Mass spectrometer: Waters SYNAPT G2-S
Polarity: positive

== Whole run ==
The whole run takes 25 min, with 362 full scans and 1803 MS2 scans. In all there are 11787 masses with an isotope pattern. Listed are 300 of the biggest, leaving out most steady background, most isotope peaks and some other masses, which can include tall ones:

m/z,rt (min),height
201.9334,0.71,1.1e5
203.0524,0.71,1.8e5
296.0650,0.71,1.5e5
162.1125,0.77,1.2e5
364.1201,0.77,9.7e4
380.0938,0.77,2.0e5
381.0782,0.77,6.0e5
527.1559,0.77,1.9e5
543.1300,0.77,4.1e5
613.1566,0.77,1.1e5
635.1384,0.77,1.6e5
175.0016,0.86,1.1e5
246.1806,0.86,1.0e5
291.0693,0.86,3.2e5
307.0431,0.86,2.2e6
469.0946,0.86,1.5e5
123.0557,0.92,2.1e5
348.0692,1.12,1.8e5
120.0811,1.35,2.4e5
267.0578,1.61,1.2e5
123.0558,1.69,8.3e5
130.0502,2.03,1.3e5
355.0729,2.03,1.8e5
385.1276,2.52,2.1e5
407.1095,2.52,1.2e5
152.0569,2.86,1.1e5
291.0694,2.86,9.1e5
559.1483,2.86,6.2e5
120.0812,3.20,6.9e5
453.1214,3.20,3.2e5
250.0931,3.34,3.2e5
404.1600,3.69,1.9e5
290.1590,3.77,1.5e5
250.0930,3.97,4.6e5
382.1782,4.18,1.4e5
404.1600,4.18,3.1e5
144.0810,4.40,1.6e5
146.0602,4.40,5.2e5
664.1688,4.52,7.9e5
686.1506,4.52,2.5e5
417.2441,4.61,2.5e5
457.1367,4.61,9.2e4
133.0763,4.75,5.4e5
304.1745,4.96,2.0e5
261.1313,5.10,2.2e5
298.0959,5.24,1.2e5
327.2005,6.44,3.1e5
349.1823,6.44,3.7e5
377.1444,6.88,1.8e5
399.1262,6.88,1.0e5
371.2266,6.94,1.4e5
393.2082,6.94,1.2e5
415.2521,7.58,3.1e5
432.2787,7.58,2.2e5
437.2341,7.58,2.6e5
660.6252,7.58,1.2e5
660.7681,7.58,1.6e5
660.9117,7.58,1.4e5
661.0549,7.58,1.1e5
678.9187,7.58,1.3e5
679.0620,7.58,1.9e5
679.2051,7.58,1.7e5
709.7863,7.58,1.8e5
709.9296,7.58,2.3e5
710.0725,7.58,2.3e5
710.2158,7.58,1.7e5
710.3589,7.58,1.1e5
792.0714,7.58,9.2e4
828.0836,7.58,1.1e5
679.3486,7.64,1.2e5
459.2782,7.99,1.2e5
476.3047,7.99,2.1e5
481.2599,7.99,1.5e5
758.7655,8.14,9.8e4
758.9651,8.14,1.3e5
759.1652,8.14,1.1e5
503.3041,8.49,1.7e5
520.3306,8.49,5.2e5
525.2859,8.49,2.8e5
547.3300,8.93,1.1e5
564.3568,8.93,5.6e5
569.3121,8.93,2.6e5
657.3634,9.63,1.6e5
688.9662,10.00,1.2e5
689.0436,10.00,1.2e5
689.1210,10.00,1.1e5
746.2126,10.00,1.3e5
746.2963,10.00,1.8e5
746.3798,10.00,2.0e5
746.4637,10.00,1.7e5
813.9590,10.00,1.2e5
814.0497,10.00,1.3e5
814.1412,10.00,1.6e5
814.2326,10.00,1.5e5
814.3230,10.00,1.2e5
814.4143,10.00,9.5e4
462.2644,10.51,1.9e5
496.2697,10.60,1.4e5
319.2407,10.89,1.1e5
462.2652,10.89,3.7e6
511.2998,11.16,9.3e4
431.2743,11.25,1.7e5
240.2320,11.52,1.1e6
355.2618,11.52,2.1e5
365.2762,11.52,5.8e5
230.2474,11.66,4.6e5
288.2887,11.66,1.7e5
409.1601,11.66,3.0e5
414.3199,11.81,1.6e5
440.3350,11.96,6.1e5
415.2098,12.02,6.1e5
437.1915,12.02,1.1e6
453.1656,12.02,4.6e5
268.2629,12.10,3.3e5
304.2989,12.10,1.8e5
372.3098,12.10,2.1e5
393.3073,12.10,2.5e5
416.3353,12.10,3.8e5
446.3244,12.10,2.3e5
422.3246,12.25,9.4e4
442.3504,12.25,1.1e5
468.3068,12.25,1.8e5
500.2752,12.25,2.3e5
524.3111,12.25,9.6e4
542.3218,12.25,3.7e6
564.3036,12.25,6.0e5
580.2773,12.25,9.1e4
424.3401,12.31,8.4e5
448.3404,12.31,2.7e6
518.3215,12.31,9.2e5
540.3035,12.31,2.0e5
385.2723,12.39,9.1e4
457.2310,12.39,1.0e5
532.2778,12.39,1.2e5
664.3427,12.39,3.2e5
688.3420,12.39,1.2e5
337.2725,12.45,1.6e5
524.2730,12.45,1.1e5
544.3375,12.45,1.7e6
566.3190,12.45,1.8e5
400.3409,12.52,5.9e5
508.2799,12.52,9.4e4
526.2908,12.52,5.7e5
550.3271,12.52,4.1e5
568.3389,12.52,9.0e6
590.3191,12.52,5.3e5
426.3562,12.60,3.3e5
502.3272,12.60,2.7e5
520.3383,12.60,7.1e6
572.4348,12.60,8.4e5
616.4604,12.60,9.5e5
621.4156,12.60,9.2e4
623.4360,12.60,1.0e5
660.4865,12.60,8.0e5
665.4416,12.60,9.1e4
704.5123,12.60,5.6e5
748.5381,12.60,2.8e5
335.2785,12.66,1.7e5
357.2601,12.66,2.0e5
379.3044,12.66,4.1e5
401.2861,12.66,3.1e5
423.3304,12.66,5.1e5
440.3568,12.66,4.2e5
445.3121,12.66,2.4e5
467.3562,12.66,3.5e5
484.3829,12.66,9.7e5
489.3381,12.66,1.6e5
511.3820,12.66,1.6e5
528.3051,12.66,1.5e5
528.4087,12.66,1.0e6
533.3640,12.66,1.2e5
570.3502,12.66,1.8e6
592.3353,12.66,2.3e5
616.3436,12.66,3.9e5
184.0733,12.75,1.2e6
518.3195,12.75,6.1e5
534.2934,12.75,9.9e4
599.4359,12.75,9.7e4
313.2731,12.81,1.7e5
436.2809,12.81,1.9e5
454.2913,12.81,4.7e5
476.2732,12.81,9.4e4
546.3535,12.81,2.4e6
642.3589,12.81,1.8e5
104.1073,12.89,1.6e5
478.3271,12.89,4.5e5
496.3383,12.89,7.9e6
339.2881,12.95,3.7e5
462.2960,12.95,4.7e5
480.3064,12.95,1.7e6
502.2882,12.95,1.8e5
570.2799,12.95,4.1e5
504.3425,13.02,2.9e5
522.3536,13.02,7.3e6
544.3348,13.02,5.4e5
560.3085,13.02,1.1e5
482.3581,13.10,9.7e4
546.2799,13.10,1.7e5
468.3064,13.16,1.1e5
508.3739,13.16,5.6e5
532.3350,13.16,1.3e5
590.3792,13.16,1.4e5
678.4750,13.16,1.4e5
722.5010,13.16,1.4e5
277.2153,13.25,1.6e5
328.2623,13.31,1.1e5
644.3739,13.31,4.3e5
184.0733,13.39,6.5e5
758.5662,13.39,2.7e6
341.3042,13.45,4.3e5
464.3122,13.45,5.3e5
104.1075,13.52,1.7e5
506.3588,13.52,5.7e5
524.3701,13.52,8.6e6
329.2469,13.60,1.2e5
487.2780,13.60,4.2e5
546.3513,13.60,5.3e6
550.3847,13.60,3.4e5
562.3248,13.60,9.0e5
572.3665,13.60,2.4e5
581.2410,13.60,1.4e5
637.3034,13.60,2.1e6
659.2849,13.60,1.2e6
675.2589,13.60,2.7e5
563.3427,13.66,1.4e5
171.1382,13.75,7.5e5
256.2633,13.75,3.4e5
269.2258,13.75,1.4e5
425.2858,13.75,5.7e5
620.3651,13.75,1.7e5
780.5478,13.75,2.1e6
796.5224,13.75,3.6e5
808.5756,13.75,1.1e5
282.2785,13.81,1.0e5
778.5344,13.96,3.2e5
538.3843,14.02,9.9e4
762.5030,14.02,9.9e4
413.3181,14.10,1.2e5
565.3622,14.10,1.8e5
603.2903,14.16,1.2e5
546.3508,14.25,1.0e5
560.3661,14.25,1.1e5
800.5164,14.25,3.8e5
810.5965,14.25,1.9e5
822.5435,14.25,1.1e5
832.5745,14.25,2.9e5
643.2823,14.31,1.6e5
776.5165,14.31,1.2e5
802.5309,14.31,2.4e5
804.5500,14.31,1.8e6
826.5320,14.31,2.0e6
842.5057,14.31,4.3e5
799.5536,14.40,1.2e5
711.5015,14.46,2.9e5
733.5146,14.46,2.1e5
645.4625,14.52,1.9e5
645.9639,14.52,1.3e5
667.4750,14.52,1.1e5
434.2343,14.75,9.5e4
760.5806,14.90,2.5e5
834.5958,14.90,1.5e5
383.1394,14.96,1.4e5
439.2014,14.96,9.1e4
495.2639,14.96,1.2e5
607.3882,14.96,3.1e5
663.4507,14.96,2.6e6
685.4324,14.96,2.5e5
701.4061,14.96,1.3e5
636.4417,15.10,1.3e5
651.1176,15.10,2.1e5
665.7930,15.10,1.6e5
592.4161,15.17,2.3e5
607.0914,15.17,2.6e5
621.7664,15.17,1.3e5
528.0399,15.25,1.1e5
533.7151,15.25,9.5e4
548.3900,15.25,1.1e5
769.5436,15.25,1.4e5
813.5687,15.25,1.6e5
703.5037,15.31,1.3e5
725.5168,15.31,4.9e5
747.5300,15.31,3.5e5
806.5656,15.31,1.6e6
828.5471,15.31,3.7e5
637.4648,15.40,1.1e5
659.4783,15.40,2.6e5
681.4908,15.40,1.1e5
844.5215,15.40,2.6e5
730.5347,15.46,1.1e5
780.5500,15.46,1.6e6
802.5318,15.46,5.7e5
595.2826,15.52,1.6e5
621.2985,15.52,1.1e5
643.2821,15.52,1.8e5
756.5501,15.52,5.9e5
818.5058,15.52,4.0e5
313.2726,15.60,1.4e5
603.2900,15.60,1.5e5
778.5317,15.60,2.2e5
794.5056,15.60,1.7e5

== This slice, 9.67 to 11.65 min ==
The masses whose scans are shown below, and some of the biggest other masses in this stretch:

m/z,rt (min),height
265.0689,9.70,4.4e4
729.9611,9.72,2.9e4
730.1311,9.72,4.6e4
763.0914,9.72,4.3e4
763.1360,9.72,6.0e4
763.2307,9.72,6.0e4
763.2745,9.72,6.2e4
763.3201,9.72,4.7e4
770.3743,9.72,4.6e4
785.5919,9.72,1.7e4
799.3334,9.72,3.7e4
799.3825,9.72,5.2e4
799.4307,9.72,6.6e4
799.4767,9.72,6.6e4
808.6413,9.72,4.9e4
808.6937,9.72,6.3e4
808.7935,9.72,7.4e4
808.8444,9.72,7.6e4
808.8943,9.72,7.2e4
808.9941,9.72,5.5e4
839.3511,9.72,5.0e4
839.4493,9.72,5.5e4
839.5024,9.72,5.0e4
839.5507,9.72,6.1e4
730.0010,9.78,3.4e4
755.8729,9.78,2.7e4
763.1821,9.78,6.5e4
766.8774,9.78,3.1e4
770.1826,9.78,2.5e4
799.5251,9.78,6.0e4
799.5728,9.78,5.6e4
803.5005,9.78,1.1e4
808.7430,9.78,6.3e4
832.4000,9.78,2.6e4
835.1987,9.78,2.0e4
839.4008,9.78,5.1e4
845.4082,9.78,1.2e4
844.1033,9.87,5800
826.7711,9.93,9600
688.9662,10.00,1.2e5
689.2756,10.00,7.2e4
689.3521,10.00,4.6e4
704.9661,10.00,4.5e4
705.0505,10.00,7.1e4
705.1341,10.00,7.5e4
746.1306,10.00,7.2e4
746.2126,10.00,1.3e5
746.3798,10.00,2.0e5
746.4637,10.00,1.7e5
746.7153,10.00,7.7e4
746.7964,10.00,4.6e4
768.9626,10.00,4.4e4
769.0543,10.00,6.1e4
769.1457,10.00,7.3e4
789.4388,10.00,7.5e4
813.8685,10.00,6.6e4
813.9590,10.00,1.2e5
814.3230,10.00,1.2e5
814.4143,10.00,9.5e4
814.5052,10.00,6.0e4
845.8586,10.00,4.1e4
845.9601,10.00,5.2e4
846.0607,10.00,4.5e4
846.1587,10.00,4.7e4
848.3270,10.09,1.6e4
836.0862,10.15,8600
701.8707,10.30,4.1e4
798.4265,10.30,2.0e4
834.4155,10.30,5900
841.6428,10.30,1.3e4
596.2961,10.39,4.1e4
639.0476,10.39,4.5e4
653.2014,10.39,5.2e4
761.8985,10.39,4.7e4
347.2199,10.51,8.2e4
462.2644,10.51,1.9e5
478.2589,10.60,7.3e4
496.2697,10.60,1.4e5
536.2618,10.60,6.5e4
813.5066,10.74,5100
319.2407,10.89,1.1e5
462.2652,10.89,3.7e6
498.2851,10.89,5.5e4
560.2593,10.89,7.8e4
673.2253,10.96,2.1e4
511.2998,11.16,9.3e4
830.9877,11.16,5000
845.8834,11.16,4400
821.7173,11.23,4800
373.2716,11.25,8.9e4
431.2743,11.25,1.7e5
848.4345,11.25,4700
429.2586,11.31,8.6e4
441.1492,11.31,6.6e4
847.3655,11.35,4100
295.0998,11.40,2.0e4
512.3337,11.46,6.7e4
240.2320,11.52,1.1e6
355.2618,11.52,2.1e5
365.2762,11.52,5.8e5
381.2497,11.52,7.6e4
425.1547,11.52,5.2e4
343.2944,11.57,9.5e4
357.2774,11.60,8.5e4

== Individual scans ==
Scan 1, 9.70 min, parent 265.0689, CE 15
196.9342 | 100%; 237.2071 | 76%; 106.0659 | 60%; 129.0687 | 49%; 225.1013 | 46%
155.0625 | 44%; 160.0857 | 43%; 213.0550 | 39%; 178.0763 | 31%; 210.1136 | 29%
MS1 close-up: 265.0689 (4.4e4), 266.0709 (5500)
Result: Ion formula C12H10N4NaO2+; adduct and structure open. Another ion of the same compound would help confirm this. Much of the strong signal is not assigned to this ion.

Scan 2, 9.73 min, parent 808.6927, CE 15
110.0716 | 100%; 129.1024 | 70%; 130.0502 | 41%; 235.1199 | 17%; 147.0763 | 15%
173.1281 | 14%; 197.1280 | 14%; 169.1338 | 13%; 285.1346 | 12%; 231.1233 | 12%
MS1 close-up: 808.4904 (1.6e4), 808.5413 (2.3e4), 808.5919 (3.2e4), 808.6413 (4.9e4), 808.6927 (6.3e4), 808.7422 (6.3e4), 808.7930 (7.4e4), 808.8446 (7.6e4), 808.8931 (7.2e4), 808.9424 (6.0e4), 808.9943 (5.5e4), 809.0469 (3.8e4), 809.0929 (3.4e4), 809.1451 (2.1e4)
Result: By mass alone: 130.0502 C5H8NO3+. The spectrum may be mixed.

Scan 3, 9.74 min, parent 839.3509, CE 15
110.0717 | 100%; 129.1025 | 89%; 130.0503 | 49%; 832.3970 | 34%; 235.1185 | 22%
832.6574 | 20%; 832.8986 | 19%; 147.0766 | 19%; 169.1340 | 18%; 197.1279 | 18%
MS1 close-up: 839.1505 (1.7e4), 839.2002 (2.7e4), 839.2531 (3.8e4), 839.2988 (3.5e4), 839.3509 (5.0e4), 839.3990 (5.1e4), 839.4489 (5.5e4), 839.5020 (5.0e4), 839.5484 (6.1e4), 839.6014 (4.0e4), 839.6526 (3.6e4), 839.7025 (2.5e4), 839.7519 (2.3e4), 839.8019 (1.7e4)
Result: By mass alone: 130.0503 C5H8NO3+. The spectrum may be mixed.

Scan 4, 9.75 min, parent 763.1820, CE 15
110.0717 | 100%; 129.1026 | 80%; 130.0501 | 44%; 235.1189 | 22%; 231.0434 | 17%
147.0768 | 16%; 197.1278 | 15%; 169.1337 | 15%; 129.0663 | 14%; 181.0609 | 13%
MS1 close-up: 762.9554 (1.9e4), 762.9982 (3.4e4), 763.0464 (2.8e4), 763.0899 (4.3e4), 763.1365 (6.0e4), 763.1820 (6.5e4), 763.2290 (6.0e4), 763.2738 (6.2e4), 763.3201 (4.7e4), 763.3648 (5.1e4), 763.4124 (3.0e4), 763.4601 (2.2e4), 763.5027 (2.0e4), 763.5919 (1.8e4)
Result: By mass alone: 130.0501 C5H8NO3+. The spectrum may be mixed.

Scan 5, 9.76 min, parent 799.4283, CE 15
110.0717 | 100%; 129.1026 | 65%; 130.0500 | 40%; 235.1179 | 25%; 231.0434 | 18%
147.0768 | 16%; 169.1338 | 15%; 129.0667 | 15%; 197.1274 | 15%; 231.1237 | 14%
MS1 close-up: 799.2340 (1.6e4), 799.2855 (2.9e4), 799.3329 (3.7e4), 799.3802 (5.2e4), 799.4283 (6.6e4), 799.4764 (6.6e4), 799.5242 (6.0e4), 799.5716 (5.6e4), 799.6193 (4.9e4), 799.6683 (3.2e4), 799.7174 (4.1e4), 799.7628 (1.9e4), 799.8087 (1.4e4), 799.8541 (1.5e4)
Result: By mass alone: 130.0500 C5H8NO3+. The spectrum may be mixed.

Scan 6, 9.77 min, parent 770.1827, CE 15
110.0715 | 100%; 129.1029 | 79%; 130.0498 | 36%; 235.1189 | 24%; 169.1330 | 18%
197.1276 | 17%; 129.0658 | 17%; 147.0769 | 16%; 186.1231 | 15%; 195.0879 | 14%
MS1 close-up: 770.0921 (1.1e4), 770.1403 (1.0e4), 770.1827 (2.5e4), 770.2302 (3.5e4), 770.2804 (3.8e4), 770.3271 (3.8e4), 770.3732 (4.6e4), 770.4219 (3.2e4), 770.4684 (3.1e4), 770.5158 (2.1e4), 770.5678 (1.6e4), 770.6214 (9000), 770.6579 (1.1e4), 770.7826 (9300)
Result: By mass alone: 130.0498 C5H8NO3+. The spectrum may be mixed.

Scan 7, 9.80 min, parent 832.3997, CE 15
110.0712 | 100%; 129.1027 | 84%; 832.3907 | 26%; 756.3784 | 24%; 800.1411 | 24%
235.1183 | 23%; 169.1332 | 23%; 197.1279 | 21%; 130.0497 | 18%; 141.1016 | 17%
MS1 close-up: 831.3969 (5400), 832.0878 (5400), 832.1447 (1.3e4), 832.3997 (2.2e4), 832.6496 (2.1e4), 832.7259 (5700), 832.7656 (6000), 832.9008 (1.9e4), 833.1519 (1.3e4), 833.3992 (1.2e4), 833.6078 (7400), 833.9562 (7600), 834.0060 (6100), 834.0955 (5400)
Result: Reads as multiply charged ion. Another ion of the same compound would help confirm this. The spectrum may be mixed.

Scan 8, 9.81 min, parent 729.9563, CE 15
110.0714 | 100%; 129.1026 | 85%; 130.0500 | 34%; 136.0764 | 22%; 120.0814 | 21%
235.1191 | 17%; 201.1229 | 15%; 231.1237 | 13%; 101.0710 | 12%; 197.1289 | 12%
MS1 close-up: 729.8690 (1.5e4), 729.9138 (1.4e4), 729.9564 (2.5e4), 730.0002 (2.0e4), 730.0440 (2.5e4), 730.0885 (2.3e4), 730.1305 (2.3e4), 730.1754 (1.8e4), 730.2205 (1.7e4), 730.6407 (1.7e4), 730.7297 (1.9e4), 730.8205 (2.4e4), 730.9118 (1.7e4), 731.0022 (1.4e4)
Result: By mass alone: 130.0500 C5H8NO3+, 120.0814 C8H10N+, 101.0710 C4H9N2O+. Commonly read as 120.0814 (phenylalanine immonium), though other structures fit. The spectrum may be mixed.

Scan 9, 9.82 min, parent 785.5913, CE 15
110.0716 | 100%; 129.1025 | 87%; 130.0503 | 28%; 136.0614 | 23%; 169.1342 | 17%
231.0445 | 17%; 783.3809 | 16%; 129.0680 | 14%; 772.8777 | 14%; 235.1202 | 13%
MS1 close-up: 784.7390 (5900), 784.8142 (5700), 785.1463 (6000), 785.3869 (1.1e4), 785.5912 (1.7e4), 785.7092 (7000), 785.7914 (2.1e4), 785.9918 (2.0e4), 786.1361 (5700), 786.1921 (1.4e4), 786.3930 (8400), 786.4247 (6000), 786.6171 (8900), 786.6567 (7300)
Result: By mass alone: 130.0503 C5H8NO3+. The spectrum may be mixed.

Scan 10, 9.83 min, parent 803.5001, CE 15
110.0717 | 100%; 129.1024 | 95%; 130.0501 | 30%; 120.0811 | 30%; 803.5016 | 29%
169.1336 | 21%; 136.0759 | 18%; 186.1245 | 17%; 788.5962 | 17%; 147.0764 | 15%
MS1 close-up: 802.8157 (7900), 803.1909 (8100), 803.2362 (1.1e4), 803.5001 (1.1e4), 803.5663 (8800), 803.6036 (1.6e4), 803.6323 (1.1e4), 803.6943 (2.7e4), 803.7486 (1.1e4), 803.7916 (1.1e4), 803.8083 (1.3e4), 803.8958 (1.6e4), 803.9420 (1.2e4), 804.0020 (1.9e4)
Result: By mass alone: 130.0501 C5H8NO3+, 120.0811 C8H10N+. Commonly read as 120.0811 (phenylalanine immonium), though other structures fit. The spectrum may be mixed.

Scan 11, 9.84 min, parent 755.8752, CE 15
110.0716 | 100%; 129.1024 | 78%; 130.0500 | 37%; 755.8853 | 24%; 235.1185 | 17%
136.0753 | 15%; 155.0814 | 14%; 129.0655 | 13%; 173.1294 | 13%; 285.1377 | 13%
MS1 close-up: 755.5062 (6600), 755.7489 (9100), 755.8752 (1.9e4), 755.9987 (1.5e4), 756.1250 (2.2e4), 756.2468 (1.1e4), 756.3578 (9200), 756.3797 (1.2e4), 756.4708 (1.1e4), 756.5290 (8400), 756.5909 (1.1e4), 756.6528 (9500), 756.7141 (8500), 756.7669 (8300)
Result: Reads as multiply charged ion. Another ion of the same compound would help confirm this. The spectrum may be mixed.

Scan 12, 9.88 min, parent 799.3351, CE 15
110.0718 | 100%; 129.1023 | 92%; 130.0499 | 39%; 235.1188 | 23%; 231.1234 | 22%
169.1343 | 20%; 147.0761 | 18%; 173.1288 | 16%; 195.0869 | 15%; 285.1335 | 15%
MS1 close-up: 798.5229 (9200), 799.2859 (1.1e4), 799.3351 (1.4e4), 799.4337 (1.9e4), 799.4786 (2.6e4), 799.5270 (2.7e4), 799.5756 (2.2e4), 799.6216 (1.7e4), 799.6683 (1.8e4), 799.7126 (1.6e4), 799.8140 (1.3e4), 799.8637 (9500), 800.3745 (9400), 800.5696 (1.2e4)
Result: By mass alone: 147.0761 C5H11N2O3+, 130.0499 C5H8NO3+. The spectrum may be mixed.

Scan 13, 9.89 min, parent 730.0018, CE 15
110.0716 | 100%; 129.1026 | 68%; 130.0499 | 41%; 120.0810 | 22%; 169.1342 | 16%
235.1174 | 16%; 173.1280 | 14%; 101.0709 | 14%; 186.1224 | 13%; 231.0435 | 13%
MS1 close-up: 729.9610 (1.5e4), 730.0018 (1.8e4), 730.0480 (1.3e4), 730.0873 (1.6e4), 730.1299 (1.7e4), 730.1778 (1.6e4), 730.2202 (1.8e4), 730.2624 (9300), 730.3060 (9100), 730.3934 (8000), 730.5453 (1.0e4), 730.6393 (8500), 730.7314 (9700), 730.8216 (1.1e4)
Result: By mass alone: 130.0499 C5H8NO3+, 120.0810 C8H10N+, 101.0709 C4H9N2O+. Commonly read as 120.0810 (phenylalanine immonium), though other structures fit. The spectrum may be mixed.

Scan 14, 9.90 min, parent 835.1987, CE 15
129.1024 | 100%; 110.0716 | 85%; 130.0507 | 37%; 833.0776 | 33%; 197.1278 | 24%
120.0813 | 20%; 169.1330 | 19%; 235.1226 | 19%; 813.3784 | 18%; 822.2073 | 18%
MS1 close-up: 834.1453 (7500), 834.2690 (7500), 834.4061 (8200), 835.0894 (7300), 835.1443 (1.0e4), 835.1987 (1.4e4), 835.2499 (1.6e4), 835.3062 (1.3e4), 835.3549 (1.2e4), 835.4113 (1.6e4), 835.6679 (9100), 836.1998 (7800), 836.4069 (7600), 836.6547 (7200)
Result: By mass alone: 130.0507 C5H8NO3+, 120.0813 C8H10N+. Commonly read as 120.0813 (phenylalanine immonium), though other structures fit. The spectrum may be mixed.

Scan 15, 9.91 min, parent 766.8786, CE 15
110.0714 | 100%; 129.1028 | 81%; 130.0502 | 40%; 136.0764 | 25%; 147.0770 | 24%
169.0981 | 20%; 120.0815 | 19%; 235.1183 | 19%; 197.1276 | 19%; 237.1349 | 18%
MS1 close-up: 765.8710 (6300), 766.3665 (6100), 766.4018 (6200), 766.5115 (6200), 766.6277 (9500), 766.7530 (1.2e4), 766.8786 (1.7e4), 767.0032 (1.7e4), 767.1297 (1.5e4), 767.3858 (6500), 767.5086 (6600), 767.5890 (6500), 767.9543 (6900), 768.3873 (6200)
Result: Reads as multiply charged ion. Another ion of the same compound would help confirm this. The spectrum may be mixed.

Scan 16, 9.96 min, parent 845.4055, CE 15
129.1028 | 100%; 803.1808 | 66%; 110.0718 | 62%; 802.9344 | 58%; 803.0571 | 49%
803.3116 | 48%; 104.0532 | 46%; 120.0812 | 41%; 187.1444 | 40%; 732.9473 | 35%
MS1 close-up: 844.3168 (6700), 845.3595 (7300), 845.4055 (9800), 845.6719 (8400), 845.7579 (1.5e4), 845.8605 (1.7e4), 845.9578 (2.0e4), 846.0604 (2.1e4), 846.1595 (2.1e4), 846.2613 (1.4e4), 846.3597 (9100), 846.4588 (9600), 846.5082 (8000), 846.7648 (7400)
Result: By mass alone: 120.0812 C8H10N+. Commonly read as 120.0812 (phenylalanine immonium), though other structures fit. The spectrum may be mixed.

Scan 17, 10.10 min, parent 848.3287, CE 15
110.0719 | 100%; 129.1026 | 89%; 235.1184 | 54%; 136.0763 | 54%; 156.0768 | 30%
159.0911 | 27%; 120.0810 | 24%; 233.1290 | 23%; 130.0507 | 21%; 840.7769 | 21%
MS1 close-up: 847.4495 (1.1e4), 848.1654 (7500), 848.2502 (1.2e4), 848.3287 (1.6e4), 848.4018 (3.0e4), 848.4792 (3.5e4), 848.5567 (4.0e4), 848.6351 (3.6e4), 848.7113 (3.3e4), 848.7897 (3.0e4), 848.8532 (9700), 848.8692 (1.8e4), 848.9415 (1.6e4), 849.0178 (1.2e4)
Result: By mass alone: 120.0810 C8H10N+. Commonly read as 120.0810 (phenylalanine immonium), though other structures fit. The spectrum may be mixed.

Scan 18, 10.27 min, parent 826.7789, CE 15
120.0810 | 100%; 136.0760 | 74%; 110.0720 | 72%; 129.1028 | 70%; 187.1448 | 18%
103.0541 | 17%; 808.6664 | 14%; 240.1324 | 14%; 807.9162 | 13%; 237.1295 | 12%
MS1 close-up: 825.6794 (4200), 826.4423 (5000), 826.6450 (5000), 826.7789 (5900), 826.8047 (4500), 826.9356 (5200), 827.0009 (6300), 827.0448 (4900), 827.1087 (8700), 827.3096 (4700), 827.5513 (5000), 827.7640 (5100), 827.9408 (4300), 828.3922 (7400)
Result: By mass alone: 120.0810 C8H10N+. Commonly read as 120.0810 (phenylalanine immonium), though other structures fit. The spectrum may be mixed.

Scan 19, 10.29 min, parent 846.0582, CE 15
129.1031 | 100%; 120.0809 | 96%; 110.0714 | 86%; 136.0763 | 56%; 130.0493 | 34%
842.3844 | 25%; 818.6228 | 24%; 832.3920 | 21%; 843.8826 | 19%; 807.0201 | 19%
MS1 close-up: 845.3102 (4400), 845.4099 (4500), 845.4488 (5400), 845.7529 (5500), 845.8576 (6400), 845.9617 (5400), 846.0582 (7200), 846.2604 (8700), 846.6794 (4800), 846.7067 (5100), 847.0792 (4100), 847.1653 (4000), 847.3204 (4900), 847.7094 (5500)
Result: By mass alone: 120.0809 C8H10N+. Commonly read as 120.0809 (phenylalanine immonium), though other structures fit. The spectrum may be mixed.

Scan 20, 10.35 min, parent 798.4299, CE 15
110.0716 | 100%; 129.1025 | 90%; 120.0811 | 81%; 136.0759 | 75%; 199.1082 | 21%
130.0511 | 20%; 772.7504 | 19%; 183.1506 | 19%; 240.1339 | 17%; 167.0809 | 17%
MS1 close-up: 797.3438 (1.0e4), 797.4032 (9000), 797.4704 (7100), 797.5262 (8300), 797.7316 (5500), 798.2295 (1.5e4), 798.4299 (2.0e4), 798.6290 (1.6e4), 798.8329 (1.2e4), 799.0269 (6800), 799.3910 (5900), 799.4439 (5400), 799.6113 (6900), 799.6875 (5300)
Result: By mass alone: 120.0811 C8H10N+. Commonly read as 120.0811 (phenylalanine immonium), though other structures fit. The spectrum may be mixed.

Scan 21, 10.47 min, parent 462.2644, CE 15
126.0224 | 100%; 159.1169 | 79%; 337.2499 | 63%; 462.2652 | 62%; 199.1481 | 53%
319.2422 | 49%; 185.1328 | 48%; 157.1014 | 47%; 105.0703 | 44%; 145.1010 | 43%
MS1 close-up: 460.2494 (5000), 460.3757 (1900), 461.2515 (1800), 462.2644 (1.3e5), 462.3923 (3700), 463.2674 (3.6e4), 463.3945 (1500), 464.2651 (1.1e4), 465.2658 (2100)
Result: Ion formula probably C26H40NO4S+.
Peak formulas, by exact mass:
- 105.0703 = C8H9+
- 126.0224 = C2H8NO3S+
- 145.1010 = C11H13+
- 157.1014 = C12H13+
- 159.1169 = C12H15+
- 185.1328 = C14H17+
- 199.1481 = C15H19+
- 319.2422 = C24H31+
- 462.2652 = C26H40NO4S+ precursor

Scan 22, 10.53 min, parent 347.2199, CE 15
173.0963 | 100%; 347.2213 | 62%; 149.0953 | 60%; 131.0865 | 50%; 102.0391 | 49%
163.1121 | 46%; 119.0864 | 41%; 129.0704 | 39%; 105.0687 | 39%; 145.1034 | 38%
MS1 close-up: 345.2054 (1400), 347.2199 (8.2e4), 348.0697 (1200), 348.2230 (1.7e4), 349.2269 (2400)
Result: Ion formula C21H31O4+; adduct and structure open.
Peak formulas, by exact mass:
- 105.0687 = C8H9+
- 119.0864 = C9H11+
- 129.0704 = C10H9+
- 131.0865 = C10H11+
- 149.0953 = C10H13O+ (loss of C11H18O3)
- 163.1121 = C11H15O+ (loss of C10H16O3)
- 173.0963 = C12H13O+ (loss of C9H18O3)
- 347.2213 = C21H31O4+ precursor

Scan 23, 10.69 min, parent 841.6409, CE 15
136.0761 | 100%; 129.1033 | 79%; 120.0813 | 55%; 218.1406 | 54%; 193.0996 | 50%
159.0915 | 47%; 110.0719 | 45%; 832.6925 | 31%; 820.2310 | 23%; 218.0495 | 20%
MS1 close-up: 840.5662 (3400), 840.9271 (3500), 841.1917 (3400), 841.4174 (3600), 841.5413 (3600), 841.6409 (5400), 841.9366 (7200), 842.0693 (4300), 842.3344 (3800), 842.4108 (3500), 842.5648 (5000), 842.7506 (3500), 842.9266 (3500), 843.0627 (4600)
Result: By mass alone: 129.1033 C6H13N2O+, 120.0813 C8H10N+. Commonly read as 120.0813 (phenylalanine immonium), though other structures fit. The spectrum may be mixed.

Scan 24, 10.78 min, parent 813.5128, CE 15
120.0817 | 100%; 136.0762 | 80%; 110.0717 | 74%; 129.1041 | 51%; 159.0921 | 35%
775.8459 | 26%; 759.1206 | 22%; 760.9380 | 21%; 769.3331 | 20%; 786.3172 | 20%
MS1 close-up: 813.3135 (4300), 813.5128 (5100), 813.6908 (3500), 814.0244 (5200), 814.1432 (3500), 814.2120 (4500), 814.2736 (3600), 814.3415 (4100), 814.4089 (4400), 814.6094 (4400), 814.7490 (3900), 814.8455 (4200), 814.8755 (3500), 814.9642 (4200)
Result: By mass alone: 120.0817 C8H10N+. Commonly read as 120.0817 (phenylalanine immonium), though other structures fit. The spectrum may be mixed.

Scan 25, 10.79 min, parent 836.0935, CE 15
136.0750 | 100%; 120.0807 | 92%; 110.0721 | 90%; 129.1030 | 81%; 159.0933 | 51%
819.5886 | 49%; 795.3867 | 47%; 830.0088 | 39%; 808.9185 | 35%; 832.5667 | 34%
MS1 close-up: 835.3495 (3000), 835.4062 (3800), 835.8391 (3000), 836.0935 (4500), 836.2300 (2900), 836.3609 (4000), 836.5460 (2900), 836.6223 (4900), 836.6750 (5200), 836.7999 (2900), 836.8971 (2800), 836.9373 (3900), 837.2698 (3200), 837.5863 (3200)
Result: By mass alone: 120.0807 C8H10N+. Commonly read as 120.0807 (phenylalanine immonium), though other structures fit. The spectrum may be mixed.

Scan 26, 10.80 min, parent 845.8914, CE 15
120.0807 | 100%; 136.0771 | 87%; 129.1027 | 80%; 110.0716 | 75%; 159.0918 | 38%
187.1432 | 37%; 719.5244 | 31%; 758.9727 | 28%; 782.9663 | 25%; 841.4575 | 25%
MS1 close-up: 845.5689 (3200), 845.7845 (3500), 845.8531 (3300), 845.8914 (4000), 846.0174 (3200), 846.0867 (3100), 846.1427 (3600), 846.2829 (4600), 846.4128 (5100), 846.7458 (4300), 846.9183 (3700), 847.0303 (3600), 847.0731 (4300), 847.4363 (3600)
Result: By mass alone: 136.0771 C8H10NO+, 120.0807 C8H10N+. Commonly read as 136.0771 (tyrosine immonium), 120.0807 (phenylalanine immonium), though other structures fit. The spectrum may be mixed.

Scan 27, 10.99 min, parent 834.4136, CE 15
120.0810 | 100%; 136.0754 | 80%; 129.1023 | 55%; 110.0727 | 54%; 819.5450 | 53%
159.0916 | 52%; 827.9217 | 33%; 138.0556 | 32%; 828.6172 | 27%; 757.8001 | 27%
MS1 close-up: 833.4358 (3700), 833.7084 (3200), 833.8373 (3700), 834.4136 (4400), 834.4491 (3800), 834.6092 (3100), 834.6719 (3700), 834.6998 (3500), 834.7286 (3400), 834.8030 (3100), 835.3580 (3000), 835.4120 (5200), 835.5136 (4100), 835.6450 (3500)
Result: By mass alone: 120.0810 C8H10N+. Commonly read as 120.0810 (phenylalanine immonium), though other structures fit. The spectrum may be mixed.

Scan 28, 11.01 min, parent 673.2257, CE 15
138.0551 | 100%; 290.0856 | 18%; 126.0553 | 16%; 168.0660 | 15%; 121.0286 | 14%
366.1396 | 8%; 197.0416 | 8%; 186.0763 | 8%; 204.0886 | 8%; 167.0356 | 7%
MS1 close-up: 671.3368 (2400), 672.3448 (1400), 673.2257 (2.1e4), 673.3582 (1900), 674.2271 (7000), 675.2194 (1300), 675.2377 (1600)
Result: Ion formula C25H41N2O19+; adduct and structure open.
Peak formulas, by exact mass:
- 121.0286 = C7H5O2+
- 126.0553 = C6H8NO2+
- 138.0551 = C7H8NO2+
- 167.0356 = C8H7O4+
- 168.0660 = C8H10NO3+
- 186.0763 = C8H12NO4+
- 197.0416 = C4H9N2O7+
- 204.0886 = C8H14NO5+
- 290.0856 = C11H16NO8+
- 366.1396 = C14H24NO10+
Candidates for C25H42N2O20 [M+H-H2O]+, with the chance of each:
- beta-Neup5Gc-(2->6)-Galp-(1->4)-GlcpNAc, CC(=O)NC1C(O)OC(CO)C(OC2OC(COC3(C(=O)O)CC(O)C(NC(=O)CO)C(C(O)C(O)CO)O3)C(O)C(O)C2O)C1O (9%)
- alpha-Neup5Gc-(2->3)-Galp-(1->4)-GlcNAcp, CC(=O)NC1C(O)OC(CO)C(OC2OC(CO)C(O)C(OC3(C(=O)O)CC(O)C(NC(=O)CO)C(C(O)C(O)CO)O3)C2O)C1O (4%)
- not listed (87%)

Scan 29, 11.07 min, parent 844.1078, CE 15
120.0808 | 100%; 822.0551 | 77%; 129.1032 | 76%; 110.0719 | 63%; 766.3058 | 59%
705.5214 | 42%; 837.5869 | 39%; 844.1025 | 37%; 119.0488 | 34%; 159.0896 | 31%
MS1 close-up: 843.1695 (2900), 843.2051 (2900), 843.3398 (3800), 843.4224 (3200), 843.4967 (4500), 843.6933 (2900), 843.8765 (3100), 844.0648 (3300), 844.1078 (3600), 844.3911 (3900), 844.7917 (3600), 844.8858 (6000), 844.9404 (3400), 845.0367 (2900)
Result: By mass alone: 129.1032 C6H13N2O+, 120.0808 C8H10N+. Commonly read as 120.0808 (phenylalanine immonium), though other structures fit. The spectrum may be mixed.

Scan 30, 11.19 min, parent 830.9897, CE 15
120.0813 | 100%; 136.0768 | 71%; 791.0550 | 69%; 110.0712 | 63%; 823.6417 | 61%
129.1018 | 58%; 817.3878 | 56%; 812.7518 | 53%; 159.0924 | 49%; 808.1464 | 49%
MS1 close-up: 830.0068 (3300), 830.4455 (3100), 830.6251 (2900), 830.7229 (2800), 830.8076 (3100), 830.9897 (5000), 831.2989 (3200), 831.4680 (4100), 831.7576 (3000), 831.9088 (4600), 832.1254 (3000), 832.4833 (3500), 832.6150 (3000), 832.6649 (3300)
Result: By mass alone: 136.0768 C8H10NO+, 120.0813 C8H10N+. Commonly read as 136.0768 (tyrosine immonium), 120.0813 (phenylalanine immonium), though other structures fit. The spectrum may be mixed.

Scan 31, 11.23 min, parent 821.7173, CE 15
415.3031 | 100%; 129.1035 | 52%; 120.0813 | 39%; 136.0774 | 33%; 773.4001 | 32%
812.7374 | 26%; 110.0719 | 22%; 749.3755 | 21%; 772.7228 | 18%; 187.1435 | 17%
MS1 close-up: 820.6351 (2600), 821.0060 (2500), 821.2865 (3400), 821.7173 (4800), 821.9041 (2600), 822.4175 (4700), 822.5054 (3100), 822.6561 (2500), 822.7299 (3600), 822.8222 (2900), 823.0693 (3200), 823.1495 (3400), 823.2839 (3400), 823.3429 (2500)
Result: By mass alone: 129.1035 C6H13N2O+, 120.0813 C8H10N+. Commonly read as 120.0813 (phenylalanine immonium), though other structures fit. The spectrum may be mixed.

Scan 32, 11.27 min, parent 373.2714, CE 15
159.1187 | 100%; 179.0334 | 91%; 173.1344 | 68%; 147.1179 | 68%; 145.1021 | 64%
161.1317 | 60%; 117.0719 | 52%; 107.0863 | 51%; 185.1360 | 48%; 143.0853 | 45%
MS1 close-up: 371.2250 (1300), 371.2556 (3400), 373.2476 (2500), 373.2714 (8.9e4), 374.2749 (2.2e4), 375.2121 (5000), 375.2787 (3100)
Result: Ion formula C24H37O3+; adduct and structure open.

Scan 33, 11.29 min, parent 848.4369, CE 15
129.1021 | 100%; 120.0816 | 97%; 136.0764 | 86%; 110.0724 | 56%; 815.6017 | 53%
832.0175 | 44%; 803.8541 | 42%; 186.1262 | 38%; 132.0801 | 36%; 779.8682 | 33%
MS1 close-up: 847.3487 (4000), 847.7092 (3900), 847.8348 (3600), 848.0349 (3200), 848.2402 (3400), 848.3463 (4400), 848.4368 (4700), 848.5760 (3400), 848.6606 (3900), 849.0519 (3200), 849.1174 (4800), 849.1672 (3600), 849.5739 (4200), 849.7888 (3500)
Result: By mass alone: 120.0816 C8H10N+. Commonly read as 120.0816 (phenylalanine immonium), though other structures fit. The spectrum may be mixed.

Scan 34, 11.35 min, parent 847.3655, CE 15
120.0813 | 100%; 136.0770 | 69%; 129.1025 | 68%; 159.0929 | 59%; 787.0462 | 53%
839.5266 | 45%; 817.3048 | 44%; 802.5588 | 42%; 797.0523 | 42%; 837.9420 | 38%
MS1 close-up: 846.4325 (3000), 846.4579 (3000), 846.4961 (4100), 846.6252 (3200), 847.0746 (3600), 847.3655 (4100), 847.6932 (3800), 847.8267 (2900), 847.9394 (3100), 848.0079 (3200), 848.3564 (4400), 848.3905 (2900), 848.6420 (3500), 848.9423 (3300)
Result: By mass alone: 136.0770 C8H10NO+, 120.0813 C8H10N+. Commonly read as 136.0770 (tyrosine immonium), 120.0813 (phenylalanine immonium), though other structures fit. The spectrum may be mixed.

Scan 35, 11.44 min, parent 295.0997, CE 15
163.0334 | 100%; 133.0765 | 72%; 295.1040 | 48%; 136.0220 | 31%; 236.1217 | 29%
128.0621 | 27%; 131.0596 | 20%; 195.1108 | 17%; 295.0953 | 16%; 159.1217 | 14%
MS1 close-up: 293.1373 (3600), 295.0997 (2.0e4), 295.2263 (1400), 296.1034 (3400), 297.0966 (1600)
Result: No annotation.

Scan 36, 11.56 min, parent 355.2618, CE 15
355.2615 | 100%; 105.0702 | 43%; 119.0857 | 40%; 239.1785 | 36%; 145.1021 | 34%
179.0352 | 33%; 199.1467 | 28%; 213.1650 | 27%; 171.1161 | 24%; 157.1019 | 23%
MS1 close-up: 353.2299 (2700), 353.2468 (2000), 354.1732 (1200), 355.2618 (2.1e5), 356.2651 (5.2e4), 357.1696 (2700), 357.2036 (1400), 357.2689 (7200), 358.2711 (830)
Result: Ion formula probably C24H35O2+.
Peak formulas, by exact mass:
- 105.0702 = C8H9+
- 119.0857 = C9H11+
- 145.1021 = C11H13+
- 157.1019 = C12H13+ (loss of C12H22O2)
- 171.1161 = C13H15+ (loss of C11H20O2)
- 213.1650 = C16H21+ (loss of C8H14O2)
- 239.1785 = C18H23+ (loss of C6H12O2)
- 355.2615 = C24H35O2+ precursor

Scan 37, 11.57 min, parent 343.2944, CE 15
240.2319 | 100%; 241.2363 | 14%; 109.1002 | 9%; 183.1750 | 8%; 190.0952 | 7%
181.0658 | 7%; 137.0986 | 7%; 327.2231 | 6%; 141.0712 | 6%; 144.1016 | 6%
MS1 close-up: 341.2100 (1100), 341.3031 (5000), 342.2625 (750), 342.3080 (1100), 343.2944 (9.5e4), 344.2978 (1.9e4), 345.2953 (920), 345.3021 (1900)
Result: Ion formula C19H39N2O3+; adduct and structure open. Class: Carboxylic acids and derivatives.
Peak formulas, by exact mass:
- 109.1002 = C8H13+
- 141.0712 = C11H9+
- 144.1016 = C7H14NO2+ (loss of C12H25NO)
- 183.1750 = C12H23O+ (loss of C7H16N2O2)
- 240.2319 = C15H30NO+ (loss of C4H9NO2)

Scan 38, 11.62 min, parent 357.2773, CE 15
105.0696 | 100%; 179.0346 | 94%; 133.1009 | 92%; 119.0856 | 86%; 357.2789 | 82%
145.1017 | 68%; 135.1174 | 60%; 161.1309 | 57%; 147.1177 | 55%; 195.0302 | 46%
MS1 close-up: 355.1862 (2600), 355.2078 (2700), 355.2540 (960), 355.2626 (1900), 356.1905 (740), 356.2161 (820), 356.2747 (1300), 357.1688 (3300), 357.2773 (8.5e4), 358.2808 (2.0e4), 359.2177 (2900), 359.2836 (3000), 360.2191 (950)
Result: Ion formula C24H37O2+; adduct and structure open. Class: Steroids and steroid derivatives.
Peak formulas, by exact mass:
- 105.0696 = C8H9+
- 119.0856 = C9H11+
- 133.1009 = C10H13+
- 135.1174 = C10H15+
- 145.1017 = C11H13+
- 147.1177 = C11H15+
- 357.2789 = C24H37O2+ precursor

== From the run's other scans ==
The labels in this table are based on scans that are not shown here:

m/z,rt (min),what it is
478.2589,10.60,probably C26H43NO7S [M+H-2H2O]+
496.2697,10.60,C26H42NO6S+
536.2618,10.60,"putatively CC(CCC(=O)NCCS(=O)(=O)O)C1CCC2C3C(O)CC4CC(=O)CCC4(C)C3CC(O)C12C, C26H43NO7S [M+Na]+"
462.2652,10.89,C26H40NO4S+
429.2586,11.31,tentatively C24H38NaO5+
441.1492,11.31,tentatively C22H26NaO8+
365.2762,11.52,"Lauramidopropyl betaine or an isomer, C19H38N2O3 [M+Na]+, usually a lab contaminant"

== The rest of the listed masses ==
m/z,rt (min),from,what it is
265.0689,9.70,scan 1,probably C12H10N4NaO2+ (the spectrum may be mixed)
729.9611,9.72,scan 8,not assigned
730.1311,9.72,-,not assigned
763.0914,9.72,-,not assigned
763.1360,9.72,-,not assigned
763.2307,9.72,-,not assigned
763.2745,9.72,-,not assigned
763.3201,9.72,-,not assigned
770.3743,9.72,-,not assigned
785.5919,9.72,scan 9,not assigned
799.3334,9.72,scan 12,not assigned
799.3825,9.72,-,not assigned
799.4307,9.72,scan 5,not assigned
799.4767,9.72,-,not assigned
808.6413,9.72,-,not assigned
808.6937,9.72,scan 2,not assigned
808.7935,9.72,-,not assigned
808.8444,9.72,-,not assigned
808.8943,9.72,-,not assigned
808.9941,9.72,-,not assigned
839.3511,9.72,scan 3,not assigned
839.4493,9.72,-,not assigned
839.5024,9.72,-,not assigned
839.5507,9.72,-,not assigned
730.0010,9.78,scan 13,not assigned
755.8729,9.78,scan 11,probably a multiply charged ion
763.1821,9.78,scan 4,not assigned
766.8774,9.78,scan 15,probably a multiply charged ion
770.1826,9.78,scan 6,not assigned
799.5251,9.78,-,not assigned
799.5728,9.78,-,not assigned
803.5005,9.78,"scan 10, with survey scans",probably an isotope peak of 802.9978
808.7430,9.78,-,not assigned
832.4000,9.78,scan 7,probably a multiply charged ion
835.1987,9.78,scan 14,not assigned
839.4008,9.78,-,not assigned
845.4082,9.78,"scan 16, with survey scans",probably an isotope peak of 845.0777
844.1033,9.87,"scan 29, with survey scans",probably an isotope peak of 843.1247
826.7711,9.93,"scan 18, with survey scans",probably an isotope peak of 826.4382
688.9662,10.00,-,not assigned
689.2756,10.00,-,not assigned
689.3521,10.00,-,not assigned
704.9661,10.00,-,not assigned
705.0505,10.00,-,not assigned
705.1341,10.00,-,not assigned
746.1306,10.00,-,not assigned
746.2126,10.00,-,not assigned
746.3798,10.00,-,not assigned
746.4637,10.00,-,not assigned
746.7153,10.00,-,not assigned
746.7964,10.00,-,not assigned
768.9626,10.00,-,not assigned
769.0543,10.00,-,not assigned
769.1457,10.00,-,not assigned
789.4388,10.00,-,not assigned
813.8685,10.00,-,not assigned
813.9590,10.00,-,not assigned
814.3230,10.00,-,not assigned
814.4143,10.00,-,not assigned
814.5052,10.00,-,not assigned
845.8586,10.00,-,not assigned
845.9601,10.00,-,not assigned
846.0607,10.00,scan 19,not assigned
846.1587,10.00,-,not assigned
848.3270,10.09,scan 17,not assigned
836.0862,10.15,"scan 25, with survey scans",probably an isotope peak of 835.0754
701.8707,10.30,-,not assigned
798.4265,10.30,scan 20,not assigned
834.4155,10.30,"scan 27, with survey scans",probably an isotope peak of 834.0706
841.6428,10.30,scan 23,not assigned
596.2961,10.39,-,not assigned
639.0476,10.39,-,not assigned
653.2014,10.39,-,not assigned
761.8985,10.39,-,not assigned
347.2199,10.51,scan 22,C21H31O4+
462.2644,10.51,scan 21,tentatively C26H40NO4S+
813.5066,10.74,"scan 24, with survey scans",probably an isotope peak of 813.1725
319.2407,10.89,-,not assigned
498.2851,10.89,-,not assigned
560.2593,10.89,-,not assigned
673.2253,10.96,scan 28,C25H41N2O19+
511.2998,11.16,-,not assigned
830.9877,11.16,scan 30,not assigned
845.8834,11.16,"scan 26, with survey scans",probably an isotope peak of 845.5551
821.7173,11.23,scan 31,not assigned
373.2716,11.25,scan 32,probably C24H37O3+
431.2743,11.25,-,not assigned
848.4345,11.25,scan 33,not assigned
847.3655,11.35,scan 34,not assigned
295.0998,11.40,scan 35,not assigned
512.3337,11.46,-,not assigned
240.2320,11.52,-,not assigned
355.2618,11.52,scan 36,tentatively C24H35O2+
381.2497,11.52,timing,"probably [M+K]+ of the molecule that gives 365.2762 (Lauramidopropyl betaine or an isomer), usually a lab contaminant"
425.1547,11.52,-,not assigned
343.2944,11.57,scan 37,C19H39N2O3+
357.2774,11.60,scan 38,C24H37O2+

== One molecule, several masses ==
- At 11.52 min, 2 masses probably come from one molecule, Lauramidopropyl betaine or an isomer (C19H38N2O3), usually a lab contaminant: 365.2762 [M+Na]+ and 381.2497 [M+K]+.